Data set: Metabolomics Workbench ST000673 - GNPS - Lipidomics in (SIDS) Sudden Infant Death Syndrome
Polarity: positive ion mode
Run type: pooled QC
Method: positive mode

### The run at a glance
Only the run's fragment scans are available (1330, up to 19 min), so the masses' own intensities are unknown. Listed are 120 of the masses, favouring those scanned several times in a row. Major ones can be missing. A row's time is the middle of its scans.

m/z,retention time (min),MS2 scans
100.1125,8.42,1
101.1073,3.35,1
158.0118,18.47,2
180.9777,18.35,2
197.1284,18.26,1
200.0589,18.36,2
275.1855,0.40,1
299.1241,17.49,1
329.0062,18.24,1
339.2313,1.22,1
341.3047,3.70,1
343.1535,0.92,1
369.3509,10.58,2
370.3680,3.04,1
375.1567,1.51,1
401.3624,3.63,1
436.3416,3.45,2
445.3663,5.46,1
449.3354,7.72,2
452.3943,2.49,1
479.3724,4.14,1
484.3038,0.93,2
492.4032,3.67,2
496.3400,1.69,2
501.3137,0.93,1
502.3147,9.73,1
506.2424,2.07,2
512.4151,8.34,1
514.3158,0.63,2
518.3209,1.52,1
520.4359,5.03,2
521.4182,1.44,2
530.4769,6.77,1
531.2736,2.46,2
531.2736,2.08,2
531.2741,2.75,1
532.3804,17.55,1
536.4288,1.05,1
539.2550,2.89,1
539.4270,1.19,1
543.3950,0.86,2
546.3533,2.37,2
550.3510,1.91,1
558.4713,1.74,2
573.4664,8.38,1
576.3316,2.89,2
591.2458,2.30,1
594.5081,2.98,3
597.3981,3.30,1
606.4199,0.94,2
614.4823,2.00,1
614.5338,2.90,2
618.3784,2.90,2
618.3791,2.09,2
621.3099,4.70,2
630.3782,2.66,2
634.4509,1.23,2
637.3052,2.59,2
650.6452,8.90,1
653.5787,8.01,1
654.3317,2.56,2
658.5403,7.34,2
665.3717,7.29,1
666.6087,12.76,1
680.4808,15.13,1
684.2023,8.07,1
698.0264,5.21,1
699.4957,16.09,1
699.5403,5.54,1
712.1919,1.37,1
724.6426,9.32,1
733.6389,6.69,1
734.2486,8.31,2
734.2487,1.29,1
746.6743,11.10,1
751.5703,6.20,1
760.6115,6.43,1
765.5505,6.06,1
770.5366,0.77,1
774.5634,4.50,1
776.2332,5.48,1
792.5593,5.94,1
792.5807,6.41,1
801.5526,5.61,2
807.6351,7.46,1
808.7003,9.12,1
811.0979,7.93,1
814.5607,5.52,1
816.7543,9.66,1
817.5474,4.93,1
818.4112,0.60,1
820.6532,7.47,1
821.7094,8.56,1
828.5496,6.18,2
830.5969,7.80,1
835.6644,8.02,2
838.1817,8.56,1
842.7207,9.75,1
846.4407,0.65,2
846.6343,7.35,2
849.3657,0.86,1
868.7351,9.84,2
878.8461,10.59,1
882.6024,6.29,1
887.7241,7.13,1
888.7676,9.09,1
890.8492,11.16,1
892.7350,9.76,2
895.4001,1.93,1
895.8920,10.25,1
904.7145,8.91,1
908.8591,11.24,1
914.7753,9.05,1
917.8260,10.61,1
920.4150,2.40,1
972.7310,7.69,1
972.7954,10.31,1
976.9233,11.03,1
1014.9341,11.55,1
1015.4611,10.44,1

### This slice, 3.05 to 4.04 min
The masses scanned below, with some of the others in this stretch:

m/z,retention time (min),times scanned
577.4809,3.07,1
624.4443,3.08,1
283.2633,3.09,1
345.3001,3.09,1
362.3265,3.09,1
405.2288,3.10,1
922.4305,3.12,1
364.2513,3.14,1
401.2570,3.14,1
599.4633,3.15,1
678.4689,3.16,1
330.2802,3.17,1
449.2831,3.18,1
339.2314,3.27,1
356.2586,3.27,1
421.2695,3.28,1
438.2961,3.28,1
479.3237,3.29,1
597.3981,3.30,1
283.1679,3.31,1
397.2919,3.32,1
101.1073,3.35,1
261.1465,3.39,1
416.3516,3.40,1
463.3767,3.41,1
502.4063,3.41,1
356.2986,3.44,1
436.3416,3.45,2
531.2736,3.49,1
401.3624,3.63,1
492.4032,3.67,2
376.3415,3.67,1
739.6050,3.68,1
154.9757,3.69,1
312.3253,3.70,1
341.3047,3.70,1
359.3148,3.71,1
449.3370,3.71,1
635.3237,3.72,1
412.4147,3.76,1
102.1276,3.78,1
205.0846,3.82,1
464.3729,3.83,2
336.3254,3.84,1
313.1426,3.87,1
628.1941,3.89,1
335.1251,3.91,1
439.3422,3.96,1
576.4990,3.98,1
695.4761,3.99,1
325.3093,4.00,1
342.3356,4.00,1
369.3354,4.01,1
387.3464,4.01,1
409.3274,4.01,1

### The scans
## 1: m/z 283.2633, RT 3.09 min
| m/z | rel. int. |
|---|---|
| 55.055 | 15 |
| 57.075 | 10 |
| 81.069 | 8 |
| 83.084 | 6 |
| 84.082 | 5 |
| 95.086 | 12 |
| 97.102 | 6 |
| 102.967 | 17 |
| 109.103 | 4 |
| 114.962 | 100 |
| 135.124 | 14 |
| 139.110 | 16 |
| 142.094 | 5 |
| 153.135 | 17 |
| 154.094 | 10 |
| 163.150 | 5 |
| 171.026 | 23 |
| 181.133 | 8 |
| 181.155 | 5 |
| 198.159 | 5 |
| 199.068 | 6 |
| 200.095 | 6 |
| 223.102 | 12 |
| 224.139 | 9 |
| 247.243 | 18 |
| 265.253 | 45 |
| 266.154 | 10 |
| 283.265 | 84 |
Neutral losses: H2O to 265.253, 2 H2O to 247.243. Low-mass fragments fit 97.102 C7H13+, 95.086 C7H11+, 81.069 C6H9+, 55.055 C4H7+.

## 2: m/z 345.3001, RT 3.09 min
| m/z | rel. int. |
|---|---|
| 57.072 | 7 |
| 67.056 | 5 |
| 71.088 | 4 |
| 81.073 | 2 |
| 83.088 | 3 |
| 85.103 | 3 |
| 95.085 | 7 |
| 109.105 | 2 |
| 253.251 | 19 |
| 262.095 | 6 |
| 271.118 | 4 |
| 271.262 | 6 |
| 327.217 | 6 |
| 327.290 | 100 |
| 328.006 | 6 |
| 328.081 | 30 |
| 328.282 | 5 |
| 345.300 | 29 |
Ion formula probably C20H41O4+. A better scan would help confirm this.
Fragment ions:
- m/z 95.085 C7H11+
- m/z 271.262 C17H35O2+
- m/z 327.290 C20H39O3+
- m/z 345.300 C20H41O4+ (precursor)

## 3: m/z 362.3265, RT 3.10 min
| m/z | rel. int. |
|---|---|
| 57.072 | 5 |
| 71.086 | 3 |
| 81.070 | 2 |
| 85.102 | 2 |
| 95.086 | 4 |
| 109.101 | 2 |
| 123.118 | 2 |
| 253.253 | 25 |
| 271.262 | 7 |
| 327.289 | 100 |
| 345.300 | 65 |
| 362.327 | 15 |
Likely the lipid MG 17:0 (C20H40O4, [M+NH4]+).
Fragment ions:
- m/z 253.253 C17H33O+
- m/z 271.262 C17H35O2+
- m/z 327.289 C20H39O3+
- m/z 345.300 C20H41O4+
- m/z 362.327 C20H44NO4+ (precursor)

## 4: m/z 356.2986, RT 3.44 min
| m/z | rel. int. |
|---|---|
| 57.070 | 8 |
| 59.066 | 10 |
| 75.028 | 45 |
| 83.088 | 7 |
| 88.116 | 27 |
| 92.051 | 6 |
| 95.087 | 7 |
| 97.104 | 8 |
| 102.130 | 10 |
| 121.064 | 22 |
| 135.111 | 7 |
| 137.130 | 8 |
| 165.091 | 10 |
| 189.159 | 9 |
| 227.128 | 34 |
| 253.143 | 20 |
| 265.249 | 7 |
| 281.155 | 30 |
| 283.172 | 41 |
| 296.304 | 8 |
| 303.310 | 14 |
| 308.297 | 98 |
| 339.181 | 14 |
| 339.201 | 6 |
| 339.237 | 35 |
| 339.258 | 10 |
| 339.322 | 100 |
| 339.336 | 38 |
Neutral losses: CH4S to 308.297. Low-mass fragments fit 57.070 C4H9+.

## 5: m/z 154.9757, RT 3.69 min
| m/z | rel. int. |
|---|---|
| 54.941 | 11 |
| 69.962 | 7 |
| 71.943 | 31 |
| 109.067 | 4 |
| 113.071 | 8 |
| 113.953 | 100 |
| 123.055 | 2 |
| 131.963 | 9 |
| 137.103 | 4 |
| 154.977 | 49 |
Likely inorganic or metal-containing ion.

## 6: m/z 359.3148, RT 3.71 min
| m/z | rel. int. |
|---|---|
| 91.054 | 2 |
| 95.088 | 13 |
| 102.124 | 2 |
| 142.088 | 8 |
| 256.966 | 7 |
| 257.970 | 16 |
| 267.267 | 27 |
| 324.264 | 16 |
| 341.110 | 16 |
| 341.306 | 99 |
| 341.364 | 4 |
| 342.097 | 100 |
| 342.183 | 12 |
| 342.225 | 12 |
Ion formula C21H43O4+; adduct and structure open.

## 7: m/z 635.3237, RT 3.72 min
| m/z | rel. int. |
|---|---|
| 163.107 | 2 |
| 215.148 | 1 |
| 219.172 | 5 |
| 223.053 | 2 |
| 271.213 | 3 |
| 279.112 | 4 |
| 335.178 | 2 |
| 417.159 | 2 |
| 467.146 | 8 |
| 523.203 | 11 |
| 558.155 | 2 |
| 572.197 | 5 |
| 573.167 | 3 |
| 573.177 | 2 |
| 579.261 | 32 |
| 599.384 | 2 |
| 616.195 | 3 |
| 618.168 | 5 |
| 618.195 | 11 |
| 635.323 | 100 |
Neutral losses: C4H8 to 579.261. Low-mass fragments fit 163.107 C6H15N2O3+.

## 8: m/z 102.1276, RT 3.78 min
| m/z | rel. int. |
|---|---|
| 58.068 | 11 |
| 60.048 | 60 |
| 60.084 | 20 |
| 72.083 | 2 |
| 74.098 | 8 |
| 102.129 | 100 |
Ion formula probably C6H16N+.

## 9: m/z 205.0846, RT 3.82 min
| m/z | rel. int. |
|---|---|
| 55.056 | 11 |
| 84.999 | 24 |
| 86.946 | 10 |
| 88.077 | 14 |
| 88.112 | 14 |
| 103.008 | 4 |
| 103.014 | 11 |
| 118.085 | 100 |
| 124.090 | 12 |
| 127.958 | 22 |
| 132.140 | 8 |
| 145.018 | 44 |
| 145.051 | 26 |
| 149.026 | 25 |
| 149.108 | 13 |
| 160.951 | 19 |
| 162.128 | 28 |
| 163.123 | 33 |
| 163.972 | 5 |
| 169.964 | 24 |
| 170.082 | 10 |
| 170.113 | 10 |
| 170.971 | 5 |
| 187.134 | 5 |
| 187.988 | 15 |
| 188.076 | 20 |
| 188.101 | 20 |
Ion formula probably C12H13O3+. This spectrum alone may not be enough to confirm it. Much of the strong signal is not assigned to this ion.

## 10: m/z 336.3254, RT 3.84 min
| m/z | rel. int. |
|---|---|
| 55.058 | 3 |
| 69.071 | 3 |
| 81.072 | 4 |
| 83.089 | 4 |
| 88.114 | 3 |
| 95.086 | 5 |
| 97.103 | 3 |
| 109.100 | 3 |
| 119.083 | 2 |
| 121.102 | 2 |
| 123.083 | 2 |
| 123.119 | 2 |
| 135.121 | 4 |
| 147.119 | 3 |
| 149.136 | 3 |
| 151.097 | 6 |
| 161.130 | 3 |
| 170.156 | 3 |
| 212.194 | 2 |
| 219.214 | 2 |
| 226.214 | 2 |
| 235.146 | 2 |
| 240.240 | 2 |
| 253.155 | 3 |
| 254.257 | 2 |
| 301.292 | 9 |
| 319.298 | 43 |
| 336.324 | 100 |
Ion formula C22H42NO+; adduct and structure open.

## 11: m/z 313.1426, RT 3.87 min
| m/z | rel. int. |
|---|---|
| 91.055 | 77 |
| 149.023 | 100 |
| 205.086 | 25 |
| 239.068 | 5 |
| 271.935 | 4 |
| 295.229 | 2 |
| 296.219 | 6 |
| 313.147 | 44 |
Tentatively Benzyl butyl phthalate, CCCCOC(=O)c1ccccc1C(=O)OCc1ccccc1 or a related isomer (C19H20O4, [M+H]+). This spectrum alone may not be enough to confirm it.
Fragment ions:
- m/z 149.023 C8H5O3+
- m/z 205.086 C12H13O3+
- m/z 313.147 C19H21O4+ (precursor)

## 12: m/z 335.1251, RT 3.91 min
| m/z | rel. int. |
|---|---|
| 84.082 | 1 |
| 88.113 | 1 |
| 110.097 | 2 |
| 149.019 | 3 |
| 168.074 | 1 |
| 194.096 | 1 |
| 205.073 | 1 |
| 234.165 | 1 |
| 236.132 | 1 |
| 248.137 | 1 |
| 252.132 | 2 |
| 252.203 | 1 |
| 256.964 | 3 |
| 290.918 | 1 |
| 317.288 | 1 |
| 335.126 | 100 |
Low-mass fragments fit 110.097 C7H12N+, 88.113 C5H14N+.

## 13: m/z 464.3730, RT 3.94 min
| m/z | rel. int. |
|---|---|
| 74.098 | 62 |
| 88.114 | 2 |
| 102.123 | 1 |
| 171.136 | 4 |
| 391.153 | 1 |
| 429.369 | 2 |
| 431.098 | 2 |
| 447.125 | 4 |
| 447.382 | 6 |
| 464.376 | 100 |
Ion formula probably C28H50NO4+. A better scan would help confirm this.

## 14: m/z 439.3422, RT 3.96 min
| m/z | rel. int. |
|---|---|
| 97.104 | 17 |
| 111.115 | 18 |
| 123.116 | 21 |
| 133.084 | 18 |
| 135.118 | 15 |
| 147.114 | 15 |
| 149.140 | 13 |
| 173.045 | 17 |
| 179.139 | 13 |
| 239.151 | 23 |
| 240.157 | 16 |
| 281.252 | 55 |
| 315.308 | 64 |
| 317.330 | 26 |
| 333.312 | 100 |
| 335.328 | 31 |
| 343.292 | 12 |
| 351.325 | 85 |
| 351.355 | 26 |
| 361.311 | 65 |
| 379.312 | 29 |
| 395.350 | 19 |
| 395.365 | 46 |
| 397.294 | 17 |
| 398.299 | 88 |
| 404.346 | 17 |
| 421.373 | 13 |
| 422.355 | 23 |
Low-mass fragments fit 149.140 C5H17N4O+, 123.116 C9H15+.

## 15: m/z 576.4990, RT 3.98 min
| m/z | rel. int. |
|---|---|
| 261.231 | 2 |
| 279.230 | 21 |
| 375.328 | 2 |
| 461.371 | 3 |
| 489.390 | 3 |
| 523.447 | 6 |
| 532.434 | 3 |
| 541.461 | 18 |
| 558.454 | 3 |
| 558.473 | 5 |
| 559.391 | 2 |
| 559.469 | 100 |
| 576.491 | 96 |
Candidate ion formulas, none certain: C36H66NO4+, score 0.83. If right, neutral C36H62O4, [M+NH4]+. Under C36H66NO4+: peaks explained: 559.469 C36H63O4+, 541.461 C36H61O3+.

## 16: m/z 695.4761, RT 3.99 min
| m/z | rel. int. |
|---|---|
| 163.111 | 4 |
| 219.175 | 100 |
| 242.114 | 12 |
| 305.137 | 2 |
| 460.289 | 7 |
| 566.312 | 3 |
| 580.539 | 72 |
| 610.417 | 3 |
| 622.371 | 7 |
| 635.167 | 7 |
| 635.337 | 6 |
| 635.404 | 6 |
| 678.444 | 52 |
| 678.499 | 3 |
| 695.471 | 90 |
Ion formula probably C40H63N4O6+.

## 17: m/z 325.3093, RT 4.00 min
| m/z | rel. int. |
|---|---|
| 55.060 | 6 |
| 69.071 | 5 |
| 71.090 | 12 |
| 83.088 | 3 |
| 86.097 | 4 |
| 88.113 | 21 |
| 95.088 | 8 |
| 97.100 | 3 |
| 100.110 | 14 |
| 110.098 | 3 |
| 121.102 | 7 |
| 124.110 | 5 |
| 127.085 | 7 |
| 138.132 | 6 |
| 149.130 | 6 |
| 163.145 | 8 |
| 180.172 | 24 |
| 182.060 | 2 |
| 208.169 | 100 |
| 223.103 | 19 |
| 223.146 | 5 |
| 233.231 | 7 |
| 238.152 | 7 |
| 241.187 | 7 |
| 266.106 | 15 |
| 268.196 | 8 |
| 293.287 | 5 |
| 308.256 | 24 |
Ion formula probably C21H41O2+. This ion alone may not settle the call.

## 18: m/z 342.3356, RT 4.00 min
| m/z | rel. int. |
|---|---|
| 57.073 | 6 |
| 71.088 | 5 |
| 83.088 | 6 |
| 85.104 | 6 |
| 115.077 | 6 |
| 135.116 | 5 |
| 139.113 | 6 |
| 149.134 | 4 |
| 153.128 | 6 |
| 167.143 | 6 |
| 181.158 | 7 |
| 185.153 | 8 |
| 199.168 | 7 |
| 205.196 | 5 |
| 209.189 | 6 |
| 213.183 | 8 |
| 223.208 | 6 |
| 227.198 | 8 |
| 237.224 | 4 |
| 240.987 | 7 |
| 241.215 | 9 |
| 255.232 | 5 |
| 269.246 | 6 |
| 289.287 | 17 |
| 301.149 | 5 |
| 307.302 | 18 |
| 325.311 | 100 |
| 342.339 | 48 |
Ion formula C21H44NO2+; adduct and structure open. A better scan would help confirm this.
Fragment ions:
- m/z 153.128 C10H17O+
- m/z 167.143 C11H19O+
- m/z 181.158 C12H21O+
- m/z 185.153 C11H21O2+
- m/z 199.168 C12H23O2+
- m/z 241.215 C15H29O2+
- m/z 255.232 C16H31O2+
- m/z 289.287 C21H37+
- m/z 325.311 C21H41O2+
- m/z 342.339 C21H44NO2+ (precursor)
Ranked candidates for C21H40O2 [M+NH4]+:
- 10-[(1R,2S)-2-octylcyclopropyl]decanoic acid, CCCCCCCCC1CC1CCCCCCCCCC(=O)O 24%
- CCCCCCC1CC1CCCCCCCCCCCC(=O)O (in silico) 5%
- none of these 71%

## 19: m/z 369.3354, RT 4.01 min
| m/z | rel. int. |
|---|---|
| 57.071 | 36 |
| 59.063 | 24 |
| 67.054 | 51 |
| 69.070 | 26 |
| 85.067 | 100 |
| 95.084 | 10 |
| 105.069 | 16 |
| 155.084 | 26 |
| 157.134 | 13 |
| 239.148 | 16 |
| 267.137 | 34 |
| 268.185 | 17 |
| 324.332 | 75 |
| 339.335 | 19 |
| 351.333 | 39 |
Ion formula probably C23H45O3+.

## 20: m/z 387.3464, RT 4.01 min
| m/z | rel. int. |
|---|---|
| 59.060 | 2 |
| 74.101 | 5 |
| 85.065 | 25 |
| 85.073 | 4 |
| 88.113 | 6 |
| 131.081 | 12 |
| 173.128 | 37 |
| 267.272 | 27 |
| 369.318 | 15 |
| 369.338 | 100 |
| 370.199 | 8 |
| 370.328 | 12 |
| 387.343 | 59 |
Neutral losses: H2O to 369.338. Low-mass fragments fit 131.081 C5H11N2O2+, 85.065 C5H9O+.

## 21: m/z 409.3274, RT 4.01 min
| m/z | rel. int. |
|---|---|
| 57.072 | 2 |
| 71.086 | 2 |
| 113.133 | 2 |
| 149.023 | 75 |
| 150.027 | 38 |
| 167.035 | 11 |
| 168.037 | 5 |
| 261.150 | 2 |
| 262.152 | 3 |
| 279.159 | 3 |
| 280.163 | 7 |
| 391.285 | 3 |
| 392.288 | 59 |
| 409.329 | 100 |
Ion formula C23H46NaO4+; adduct and structure open. This ion alone may not settle the call.

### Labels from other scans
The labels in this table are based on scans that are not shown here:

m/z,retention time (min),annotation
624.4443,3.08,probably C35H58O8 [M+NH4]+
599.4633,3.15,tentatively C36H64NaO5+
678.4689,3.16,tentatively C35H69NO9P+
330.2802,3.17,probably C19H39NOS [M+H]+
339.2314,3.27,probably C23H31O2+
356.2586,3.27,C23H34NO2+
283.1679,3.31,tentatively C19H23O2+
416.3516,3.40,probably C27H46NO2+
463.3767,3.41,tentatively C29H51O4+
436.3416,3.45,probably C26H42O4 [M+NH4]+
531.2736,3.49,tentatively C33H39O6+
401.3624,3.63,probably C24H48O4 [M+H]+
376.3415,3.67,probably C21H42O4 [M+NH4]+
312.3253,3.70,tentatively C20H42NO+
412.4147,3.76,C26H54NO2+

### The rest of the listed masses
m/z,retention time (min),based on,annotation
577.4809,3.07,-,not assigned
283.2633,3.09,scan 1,not assigned
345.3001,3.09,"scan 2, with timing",probably [M+H]+ of the molecule that gives 362.3265 (likely MG 17:0)
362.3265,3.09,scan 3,"likely MG 17:0, C20H40O4 [M+NH4]+"
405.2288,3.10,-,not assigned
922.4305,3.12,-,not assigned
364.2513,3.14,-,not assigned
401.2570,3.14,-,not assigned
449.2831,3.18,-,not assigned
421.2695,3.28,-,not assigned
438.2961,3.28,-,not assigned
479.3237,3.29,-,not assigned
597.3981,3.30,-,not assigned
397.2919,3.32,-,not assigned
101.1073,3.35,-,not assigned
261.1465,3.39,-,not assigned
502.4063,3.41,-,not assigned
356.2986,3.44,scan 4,not assigned
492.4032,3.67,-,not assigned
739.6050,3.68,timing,probably [2M+Na]+ of the molecule that gives 376.3415 (C21H42O4)
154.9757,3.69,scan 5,probably an inorganic or metal-containing ion
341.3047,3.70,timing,probably [M+H-H2O]+ of the molecule that gives 376.3415 (C21H42O4)
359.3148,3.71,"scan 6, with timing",probably [M+H]+ of the molecule that gives 376.3415 (C21H42O4)
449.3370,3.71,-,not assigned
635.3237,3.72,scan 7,not assigned
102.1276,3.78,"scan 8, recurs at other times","tentatively C6H16N+ (perhaps background, or a peak's tail)"
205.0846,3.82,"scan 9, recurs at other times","tentatively C12H13O3+ (the spectrum may be mixed) (perhaps background, or a peak's tail)"
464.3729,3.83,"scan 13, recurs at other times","tentatively C28H50NO4+ (perhaps background, or a peak's tail)"
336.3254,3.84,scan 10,probably C22H42NO+
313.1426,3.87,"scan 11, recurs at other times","tentatively Benzyl butyl phthalate or an isomer, C19H20O4 [M+H]+, usually a lab contaminant (perhaps background, or a peak's tail)"
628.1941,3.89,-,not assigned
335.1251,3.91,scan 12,not assigned
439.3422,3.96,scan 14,not assigned
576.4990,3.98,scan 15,not assigned
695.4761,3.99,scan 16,tentatively C40H63N4O6+
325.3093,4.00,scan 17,tentatively C21H41O2+
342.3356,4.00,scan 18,probably C21H44NO2+
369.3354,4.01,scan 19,tentatively C23H45O3+
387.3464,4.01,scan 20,not assigned
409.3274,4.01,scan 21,probably C23H46NaO4+

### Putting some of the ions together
- At 3.09 min, 2 masses probably come from one molecule, likely MG 17:0 (C20H40O4): 362.3265 [M+NH4]+ and 345.3001 [M+H]+.
- At 3.67 min, 4 masses probably come from one molecule, C21H42O4: 376.3415 [M+NH4]+, 359.3148 [M+H]+, 341.3047 [M+H-H2O]+ and 739.6050 [2M+Na]+.